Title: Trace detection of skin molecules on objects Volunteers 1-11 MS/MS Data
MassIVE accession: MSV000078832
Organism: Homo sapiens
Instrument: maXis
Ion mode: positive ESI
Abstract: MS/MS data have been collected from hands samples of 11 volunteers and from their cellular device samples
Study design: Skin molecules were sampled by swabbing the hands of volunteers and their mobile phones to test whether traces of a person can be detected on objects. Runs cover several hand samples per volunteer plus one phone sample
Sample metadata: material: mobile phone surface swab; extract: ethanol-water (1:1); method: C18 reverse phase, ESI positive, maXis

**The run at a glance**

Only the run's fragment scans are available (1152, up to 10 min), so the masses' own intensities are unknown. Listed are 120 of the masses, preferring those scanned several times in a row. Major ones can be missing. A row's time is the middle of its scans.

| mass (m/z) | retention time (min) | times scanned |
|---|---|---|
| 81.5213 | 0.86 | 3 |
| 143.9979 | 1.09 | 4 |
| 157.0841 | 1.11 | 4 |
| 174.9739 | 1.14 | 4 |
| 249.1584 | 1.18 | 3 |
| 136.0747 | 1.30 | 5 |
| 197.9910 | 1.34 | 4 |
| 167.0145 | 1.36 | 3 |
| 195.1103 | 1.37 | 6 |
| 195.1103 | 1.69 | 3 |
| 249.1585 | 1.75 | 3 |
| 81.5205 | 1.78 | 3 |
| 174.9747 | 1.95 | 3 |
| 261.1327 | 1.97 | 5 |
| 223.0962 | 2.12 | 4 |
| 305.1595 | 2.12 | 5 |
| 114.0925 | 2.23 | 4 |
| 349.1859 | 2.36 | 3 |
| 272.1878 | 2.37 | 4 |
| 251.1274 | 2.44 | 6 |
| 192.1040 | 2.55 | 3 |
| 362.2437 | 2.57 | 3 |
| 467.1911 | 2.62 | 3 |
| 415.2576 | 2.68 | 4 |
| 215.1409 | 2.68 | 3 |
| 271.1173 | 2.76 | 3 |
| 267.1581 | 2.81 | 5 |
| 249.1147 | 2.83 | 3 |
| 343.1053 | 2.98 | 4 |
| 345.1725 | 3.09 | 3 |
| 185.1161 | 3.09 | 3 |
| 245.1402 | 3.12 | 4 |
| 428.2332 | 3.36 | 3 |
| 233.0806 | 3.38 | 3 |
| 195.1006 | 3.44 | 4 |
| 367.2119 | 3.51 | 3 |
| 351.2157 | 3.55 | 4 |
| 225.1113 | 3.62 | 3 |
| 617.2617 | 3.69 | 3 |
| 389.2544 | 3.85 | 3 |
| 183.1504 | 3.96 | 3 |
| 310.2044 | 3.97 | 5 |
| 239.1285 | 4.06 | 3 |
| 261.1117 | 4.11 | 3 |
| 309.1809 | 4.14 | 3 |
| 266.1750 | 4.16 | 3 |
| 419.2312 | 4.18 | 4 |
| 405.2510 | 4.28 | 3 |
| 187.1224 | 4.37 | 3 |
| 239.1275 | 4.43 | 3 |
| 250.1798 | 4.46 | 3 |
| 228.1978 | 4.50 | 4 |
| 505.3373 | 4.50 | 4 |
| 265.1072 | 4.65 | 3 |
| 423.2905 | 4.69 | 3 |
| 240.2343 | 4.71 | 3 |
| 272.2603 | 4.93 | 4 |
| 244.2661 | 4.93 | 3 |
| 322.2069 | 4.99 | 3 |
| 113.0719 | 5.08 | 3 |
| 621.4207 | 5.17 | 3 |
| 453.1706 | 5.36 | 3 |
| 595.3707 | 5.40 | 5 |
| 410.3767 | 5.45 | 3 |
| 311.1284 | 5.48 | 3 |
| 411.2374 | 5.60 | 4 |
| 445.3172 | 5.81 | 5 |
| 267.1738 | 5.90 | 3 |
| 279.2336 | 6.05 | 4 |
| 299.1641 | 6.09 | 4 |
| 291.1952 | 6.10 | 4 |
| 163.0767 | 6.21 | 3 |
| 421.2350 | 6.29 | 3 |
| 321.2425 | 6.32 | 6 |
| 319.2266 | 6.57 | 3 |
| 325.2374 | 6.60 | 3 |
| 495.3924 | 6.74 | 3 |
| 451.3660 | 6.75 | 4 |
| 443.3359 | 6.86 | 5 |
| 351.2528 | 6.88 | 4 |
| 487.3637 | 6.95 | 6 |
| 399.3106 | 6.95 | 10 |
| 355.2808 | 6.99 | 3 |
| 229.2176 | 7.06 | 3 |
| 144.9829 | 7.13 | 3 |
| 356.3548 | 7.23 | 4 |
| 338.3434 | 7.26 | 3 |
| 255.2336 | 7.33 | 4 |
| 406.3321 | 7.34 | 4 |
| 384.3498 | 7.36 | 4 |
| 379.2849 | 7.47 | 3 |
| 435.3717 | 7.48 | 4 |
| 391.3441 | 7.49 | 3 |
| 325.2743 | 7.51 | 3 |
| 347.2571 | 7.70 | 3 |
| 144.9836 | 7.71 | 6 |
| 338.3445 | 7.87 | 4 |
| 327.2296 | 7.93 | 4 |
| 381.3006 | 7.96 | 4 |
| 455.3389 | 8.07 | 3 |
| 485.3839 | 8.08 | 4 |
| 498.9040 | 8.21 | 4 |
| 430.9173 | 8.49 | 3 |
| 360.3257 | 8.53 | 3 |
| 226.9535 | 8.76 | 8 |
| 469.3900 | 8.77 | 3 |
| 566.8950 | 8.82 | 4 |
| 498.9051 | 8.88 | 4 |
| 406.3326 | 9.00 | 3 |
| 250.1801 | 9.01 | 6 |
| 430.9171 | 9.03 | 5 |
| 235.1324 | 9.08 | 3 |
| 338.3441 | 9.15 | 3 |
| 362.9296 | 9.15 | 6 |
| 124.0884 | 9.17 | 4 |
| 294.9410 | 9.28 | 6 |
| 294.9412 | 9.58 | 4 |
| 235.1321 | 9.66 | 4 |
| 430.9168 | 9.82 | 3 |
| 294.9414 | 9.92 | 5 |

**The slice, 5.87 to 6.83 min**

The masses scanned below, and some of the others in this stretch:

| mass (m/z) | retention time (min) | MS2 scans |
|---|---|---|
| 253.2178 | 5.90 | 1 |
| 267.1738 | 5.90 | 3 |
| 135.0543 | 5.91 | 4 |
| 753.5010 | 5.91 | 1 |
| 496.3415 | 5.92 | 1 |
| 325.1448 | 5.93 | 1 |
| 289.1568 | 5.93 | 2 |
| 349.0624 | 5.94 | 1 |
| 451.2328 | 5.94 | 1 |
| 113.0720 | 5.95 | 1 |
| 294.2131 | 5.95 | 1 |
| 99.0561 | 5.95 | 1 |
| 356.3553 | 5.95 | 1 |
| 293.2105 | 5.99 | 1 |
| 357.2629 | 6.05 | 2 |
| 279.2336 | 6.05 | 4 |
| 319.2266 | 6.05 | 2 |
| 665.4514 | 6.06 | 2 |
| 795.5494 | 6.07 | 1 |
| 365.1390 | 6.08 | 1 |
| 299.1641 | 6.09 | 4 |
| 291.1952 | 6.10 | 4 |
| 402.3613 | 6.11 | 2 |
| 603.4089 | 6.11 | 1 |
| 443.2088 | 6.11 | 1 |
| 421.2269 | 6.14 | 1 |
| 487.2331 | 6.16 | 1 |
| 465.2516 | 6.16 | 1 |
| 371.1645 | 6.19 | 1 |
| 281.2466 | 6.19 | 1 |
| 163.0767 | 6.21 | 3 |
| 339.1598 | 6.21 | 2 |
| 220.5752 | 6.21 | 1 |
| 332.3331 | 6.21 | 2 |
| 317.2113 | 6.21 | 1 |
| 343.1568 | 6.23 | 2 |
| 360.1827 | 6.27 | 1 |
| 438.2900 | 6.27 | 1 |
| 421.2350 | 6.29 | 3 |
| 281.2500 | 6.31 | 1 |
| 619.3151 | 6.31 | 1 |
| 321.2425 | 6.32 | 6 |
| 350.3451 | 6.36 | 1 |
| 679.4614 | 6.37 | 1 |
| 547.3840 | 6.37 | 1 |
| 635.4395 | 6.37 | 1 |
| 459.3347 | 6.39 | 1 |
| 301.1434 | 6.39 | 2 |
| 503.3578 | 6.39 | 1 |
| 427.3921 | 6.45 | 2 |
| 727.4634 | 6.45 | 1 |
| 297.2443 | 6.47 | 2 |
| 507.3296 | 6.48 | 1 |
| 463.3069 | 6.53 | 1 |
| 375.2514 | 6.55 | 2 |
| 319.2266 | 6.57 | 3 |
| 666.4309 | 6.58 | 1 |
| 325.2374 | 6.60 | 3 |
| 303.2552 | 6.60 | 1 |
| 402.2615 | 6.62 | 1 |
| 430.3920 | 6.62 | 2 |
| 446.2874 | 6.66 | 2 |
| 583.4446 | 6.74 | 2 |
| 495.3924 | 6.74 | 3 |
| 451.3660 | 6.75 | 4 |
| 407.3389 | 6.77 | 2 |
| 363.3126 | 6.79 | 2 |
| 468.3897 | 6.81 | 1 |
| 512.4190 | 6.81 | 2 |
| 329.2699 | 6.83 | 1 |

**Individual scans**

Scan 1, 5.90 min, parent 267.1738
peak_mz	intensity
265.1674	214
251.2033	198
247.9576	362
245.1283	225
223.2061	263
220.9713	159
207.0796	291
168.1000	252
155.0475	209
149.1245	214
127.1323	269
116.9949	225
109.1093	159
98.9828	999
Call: The ion is C12H28O4P+. Some main peaks are unassigned, so the spectrum may be mixed.

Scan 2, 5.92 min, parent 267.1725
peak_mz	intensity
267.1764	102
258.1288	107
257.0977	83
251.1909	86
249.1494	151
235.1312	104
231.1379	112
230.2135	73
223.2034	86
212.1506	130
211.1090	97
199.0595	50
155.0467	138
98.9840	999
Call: The ion is C12H28O4P+. A better scan would help confirm this.
Annotated peaks: m/z 98.9840 H4O4P+; m/z 155.0467 C4H12O4P+; m/z 211.1090 C8H20O4P+ loss of C4H8
Chance of each structure for C12H27O4P [M+H]+: Tributyl phosphate, CCCCOP(=O)(OCCCC)OCCCC, p=24%; Triisobutyl phosphate, CC(C)COP(=O)(OCC(C)C)OCC(C)C, p=4%; other, p=72%

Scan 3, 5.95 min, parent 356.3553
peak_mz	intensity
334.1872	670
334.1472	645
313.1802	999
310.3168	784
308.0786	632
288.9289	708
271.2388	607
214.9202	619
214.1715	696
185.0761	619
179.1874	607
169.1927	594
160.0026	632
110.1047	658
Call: Tentative composition C22H46NO2+. Some main peaks are unassigned, so the spectrum may be mixed.

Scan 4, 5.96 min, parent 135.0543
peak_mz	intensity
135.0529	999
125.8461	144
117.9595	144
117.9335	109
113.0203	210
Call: The ion is C5H8N2NaO+. Another ion of the same compound would help confirm this.

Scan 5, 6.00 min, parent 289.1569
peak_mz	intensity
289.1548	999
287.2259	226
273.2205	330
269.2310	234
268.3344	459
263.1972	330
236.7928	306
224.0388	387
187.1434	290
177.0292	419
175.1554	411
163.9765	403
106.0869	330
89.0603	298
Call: Tentative composition C12H27NaO4P+. Another ion of the same compound would help confirm this.

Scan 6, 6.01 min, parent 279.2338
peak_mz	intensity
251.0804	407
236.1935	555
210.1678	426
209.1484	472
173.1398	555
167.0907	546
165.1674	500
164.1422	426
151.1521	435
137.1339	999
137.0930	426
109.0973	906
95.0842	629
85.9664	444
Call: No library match. Formula: undetermined.

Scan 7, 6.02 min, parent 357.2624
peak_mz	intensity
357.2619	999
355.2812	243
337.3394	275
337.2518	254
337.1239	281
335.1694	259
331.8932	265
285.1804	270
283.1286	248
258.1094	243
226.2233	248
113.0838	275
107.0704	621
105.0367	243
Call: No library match. Formula: undetermined. Losses from the precursor: HF to 337.2518. Low-mass fragments fit 107.0704 C4H11O3+.

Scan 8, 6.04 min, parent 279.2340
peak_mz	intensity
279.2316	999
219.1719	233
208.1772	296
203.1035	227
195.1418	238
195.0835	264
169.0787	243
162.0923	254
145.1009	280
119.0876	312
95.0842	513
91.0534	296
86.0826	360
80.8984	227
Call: Tentative composition C18H31O2+. Some main peaks are unassigned, so the spectrum may be mixed.

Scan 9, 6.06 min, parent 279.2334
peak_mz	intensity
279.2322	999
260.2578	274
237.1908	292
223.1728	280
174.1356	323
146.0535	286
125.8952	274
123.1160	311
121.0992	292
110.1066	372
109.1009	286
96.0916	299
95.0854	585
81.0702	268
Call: The ion is C18H31O2+. Some main peaks are unassigned, so the spectrum may be mixed.

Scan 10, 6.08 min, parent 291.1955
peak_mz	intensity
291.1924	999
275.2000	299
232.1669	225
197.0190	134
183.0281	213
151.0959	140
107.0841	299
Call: Tentative composition C16H28NaO3+. Another ion of the same compound would help confirm this.

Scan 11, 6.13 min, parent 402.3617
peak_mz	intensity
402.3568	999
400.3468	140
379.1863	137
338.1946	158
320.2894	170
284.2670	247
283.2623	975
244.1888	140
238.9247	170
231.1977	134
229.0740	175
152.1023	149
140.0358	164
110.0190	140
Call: Tentative composition C23H48NO4+.

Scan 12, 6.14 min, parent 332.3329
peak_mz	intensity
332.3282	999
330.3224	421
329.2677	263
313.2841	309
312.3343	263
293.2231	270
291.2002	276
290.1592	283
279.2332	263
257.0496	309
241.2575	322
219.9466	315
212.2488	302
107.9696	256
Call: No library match. Formula: undetermined.

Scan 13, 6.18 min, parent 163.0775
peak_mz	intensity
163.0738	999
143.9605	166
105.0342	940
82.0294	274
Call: The ion is C10H11O2+. A better scan would help confirm this.
Annotated peaks: m/z 105.0342 C7H5O+ loss of C3H6O; m/z 163.0738 precursor
Chance of each structure: Allyl benzoate, C=CCOC(=O)c1ccccc1 as [M+H]+, p=30%; Benzoylacetone, CC(=O)CC(=O)c1ccccc1 as [M+H]+, p=9%; 3-hydroxypropyl benzoate, O=C(OCCCO)c1ccccc1 as [M+H-H2O]+, p=5%; other, p=56%

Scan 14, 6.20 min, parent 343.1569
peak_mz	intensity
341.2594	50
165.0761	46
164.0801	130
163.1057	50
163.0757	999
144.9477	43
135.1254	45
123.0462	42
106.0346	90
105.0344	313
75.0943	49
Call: [M+H]+ of C20H22O5; best candidate, uncertain: Di(propylene glycol) dibenzoate, CC(COCC(C)OC(=O)c1ccccc1)OC(=O)c1ccccc1. A better scan would help confirm this.
Annotated peaks: m/z 105.0344 C7H5O+; m/z 163.0757 C10H11O2+; m/z 165.0761 C6H13O5+
Chance of each structure for C20H22O5 [M+H]+: Di(propylene glycol) dibenzoate, CC(COCC(C)OC(=O)c1ccccc1)OC(=O)c1ccccc1, p=52%; 2-(2-benzoyloxypropoxy)propyl benzoate, CC(COC(=O)c1ccccc1)OCC(C)OC(=O)c1ccccc1, p=19%; 3-(3-benzoyloxypropoxy)propyl benzoate, O=C(OCCCOCCCOC(=O)c1ccccc1)c1ccccc1, p=7%; other, p=22%

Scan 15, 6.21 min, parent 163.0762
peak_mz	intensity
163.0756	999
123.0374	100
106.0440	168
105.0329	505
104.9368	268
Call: C10H11O2+; most likely C10H10O2 as [M+H]+. No structure assigned.

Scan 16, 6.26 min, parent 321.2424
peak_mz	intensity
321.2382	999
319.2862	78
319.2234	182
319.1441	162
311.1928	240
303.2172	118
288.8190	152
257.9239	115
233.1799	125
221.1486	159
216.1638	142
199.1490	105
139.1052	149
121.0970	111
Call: Tentative composition C18H34NaO3+. Another ion of the same compound would help confirm this.

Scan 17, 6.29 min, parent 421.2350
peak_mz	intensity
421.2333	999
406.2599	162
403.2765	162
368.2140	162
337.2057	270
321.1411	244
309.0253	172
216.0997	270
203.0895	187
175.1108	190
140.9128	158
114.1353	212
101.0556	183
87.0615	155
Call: Tentative composition C18H39NaO7P+. Some main peaks are unassigned, so the spectrum may be mixed.

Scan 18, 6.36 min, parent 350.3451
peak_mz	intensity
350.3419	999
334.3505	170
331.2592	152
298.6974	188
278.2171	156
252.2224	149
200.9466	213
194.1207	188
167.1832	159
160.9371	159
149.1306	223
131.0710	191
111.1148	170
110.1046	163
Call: Tentative composition C23H44NO+. A better scan would help confirm this. Some main peaks are unassigned, so the spectrum may be mixed.

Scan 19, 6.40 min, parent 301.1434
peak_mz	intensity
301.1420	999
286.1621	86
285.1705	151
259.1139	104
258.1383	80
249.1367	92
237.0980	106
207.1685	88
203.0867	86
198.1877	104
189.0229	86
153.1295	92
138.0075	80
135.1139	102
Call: Tentative composition C16H22NaO4+.

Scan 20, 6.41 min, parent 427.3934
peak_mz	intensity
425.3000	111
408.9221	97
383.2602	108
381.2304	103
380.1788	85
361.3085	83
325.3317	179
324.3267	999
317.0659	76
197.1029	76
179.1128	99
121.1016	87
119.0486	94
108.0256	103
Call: Tentative composition C25H51N2O3+.
Annotated peaks: m/z 119.0486 C8H7O+; m/z 121.1016 C9H13+; m/z 324.3267 C21H42NO+
Chance of each structure for C25H50N2O3 [M+H]+: carboxymethyl-dimethyl-[3-(octadecanoylamino)propyl]azanium, CCCCCCCCCCCCCCCCCC(=O)NCCC[N+](C)(C)CC(=O)[O-], p=37%; CC(C)CCCCCCCCCCCCCCC(=O)NCCC[N+](C)(C)CC(=O)[O-], p=6%; other, p=57%

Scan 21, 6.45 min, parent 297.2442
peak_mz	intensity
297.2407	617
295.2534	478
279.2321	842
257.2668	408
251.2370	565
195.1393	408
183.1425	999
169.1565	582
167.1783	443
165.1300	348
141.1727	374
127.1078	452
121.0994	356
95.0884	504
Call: The ion is C18H33O3+. Some main peaks are unassigned, so the spectrum may be mixed.

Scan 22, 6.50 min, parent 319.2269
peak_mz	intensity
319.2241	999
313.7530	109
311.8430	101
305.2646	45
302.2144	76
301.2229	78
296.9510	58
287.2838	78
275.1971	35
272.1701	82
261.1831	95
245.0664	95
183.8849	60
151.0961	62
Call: The ion is C18H32NaO3+. Another ion of the same compound would help confirm this.

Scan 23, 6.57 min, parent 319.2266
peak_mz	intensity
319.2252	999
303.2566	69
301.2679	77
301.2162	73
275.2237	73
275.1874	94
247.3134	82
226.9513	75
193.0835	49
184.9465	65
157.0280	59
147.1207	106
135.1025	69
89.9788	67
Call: Tentative composition C18H32NaO3+. Another ion of the same compound would help confirm this.

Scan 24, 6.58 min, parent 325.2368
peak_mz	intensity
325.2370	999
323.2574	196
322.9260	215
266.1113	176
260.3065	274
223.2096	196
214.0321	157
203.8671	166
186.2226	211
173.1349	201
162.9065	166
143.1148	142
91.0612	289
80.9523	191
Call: The ion is C17H34NaO4+. Another ion of the same compound would help confirm this. Some main peaks are unassigned, so the spectrum may be mixed.

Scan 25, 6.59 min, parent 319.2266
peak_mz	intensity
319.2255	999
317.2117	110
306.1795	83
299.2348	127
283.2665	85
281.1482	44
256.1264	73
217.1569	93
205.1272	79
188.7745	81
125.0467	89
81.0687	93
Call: Tentative composition C18H32NaO3+. Another ion of the same compound would help confirm this.

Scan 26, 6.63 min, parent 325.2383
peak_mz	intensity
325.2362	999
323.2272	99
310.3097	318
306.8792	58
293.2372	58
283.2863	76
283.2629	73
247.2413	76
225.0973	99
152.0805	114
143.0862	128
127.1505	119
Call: The ion is C17H34NaO4+. Another ion of the same compound would help confirm this.

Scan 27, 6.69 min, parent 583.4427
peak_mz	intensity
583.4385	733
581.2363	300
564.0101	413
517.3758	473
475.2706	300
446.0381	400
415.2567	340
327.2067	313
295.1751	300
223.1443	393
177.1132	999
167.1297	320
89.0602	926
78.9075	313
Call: Tentative composition C30H63O10+. A better scan would help confirm this.

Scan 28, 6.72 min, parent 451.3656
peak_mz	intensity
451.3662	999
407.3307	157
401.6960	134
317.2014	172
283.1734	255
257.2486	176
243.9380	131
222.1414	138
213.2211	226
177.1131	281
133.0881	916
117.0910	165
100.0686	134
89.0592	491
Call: C24H51O7+; most likely C24H50O7 as [M+H]+. No structure assigned. Some main peaks are unassigned, so the spectrum may be mixed.

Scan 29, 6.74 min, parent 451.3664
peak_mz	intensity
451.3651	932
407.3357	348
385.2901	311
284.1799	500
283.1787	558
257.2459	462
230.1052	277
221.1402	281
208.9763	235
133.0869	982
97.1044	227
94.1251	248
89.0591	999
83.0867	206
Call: Tentative composition C24H51O7+. Some main peaks are unassigned, so the spectrum may be mixed.

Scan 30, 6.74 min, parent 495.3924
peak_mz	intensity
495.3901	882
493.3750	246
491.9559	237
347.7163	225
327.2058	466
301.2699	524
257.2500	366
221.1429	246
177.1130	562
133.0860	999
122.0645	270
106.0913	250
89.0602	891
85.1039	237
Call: C26H55O8+; most likely C26H54O8 as [M+H]+. No structure assigned. Some main peaks are unassigned, so the spectrum may be mixed.

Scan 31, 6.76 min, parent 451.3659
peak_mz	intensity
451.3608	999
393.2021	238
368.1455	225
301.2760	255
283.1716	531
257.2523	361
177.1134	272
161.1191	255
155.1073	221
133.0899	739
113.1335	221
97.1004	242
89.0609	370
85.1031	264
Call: C24H51O7+; most likely C24H50O7 as [M+H]+. No structure assigned. Some main peaks are unassigned, so the spectrum may be mixed.

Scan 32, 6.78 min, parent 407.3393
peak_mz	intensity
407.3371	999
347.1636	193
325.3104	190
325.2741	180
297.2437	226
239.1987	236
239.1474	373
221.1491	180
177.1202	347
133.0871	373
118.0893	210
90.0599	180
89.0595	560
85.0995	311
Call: Tentatively Laureth-5, CCCCCCCCCCCCOCCOCCOCCOCCOCCO or a related isomer (C22H46O6, [M+H]+). Some main peaks are unassigned, so the spectrum may be mixed.

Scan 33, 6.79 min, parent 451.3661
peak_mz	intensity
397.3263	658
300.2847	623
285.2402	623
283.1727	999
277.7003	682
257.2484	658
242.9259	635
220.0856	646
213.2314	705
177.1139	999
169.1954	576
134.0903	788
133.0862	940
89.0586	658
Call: The ion is C24H51O7+. A better scan would help confirm this. Some main peaks are unassigned, so the spectrum may be mixed.

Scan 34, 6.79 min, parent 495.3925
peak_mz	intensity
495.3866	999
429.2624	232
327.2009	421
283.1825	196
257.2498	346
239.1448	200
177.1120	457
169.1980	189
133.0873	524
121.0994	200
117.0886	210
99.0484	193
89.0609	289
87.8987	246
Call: Tentative composition C26H55O8+. A better scan would help confirm this. Some main peaks are unassigned, so the spectrum may be mixed.

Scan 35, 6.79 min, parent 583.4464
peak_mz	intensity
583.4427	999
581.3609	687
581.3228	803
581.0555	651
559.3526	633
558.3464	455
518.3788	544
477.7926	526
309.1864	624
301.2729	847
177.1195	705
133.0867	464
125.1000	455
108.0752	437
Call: Tentatively Polidocanol, CCCCCCCCCCCCOCCOCCOCCOCCOCCOCCOCCOCCOCCO or a related isomer (C30H62O10, [M+H]+). Some main peaks are unassigned, so the spectrum may be mixed.

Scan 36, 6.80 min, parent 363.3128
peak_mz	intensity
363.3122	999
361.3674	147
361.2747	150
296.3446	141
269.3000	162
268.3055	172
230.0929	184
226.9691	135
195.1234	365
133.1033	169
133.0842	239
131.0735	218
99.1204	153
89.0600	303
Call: Tentatively 3,6,9,12-Tetraoxatetracosan-1-ol, CCCCCCCCCCCCOCCOCCOCCOCCO or a related isomer (C20H42O5, [M+H]+). Some main peaks are unassigned, so the spectrum may be mixed.

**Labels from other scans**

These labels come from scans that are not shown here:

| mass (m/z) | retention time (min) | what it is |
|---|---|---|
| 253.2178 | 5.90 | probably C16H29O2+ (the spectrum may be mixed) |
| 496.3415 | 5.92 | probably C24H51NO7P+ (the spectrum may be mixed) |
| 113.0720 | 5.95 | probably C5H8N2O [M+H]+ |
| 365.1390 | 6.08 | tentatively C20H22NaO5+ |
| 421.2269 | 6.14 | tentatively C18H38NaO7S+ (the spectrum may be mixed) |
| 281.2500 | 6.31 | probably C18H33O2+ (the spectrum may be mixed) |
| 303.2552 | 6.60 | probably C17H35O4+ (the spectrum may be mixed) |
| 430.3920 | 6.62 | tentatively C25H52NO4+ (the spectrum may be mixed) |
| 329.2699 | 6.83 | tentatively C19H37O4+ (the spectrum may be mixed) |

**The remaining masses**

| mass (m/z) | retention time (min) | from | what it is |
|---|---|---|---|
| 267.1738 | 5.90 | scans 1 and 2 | probably C12H28O4P+ (the spectrum may be mixed) |
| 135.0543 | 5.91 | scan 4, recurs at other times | probably C5H8N2NaO+ (perhaps background, or a peak's tail) |
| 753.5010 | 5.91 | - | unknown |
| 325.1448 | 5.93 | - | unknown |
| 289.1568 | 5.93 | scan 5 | tentatively C12H27NaO4P+ |
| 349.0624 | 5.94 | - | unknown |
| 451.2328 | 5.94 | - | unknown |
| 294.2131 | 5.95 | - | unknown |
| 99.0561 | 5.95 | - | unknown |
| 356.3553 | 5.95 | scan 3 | tentatively C22H46NO2+ (the spectrum may be mixed) |
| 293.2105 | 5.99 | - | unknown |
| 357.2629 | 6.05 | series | probably a PEG-type polymer or detergent, one of a series with steps of C2H4O |
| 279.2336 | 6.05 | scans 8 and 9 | tentatively C18H31O2+ (the spectrum may be mixed) |
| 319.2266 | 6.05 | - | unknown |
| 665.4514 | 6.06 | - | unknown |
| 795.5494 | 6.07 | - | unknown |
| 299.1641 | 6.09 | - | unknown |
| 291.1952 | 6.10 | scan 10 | tentatively C16H28NaO3+ |
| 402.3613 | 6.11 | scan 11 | tentatively C23H48NO4+ |
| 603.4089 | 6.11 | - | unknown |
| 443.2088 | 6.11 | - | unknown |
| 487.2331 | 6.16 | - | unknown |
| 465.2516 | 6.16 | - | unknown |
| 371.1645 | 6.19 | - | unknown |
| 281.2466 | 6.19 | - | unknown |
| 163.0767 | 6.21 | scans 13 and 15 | probably C10H10O2 [M+H]+ |
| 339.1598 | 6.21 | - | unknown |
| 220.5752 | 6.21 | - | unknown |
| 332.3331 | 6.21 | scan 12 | unknown |
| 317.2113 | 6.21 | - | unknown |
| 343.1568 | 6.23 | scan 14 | tentatively Di(propylene glycol) dibenzoate, C20H22O5 [M+H]+, usually a lab contaminant |
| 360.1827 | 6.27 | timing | probably [M+NH4]+ of the molecule that gives 343.1568 (tentatively Di(propylene glycol) dibenzoate), usually a lab contaminant |
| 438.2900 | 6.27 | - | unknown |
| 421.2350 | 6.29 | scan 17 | tentatively C18H39NaO7P+ (the spectrum may be mixed) |
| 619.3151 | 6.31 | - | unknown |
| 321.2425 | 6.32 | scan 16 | tentatively C18H34NaO3+ |
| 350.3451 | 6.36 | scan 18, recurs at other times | tentatively C23H44NO+ (the spectrum may be mixed) (perhaps background, or a peak's tail) |
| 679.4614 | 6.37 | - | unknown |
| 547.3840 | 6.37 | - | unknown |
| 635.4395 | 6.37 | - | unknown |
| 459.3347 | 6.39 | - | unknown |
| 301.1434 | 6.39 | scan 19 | tentatively C16H22NaO4+ |
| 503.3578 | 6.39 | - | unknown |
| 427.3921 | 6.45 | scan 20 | tentatively C25H51N2O3+ |
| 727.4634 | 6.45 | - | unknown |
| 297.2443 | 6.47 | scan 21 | probably C18H33O3+ (the spectrum may be mixed) |
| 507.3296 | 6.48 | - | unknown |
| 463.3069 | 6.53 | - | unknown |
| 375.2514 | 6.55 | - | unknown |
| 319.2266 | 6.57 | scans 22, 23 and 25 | probably C18H32NaO3+ |
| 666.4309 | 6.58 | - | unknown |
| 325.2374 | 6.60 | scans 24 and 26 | probably C17H34NaO4+ (the spectrum may be mixed) |
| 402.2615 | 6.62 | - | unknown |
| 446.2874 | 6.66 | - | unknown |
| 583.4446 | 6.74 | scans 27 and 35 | tentatively Polidocanol or an isomer, C30H62O10 [M+H]+ (the spectrum may be mixed), usually a lab contaminant |
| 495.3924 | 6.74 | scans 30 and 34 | probably C26H54O8 [M+H]+ (the spectrum may be mixed) |
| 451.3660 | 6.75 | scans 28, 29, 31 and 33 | probably C24H50O7 [M+H]+ (the spectrum may be mixed) |
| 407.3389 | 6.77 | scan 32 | tentatively Laureth-5 or an isomer, C22H46O6 [M+H]+ (the spectrum may be mixed), usually a lab contaminant |
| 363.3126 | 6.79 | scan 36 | tentatively 3,6,9,12-Tetraoxatetracosan-1-ol or an isomer, C20H42O5 [M+H]+ (the spectrum may be mixed), usually a lab contaminant |
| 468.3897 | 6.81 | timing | probably [M+NH4]+ of the molecule that gives 451.3660 (C24H50O7) |
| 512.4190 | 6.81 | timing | probably [M+NH4]+ of the molecule that gives 495.3924 (C26H54O8) |

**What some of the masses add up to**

- At 6.23 min, 2 masses probably come from one molecule, tentatively Di(propylene glycol) dibenzoate (C20H22O5), usually a lab contaminant: 343.1568 [M+H]+ and 360.1827 [M+NH4]+.
- At 6.74 min, 2 masses probably come from one molecule, C26H54O8: 495.3924 [M+H]+ and 512.4190 [M+NH4]+.
- At 6.75 min, 2 masses probably come from one molecule, C24H50O7: 451.3660 [M+H]+ and 468.3897 [M+NH4]+.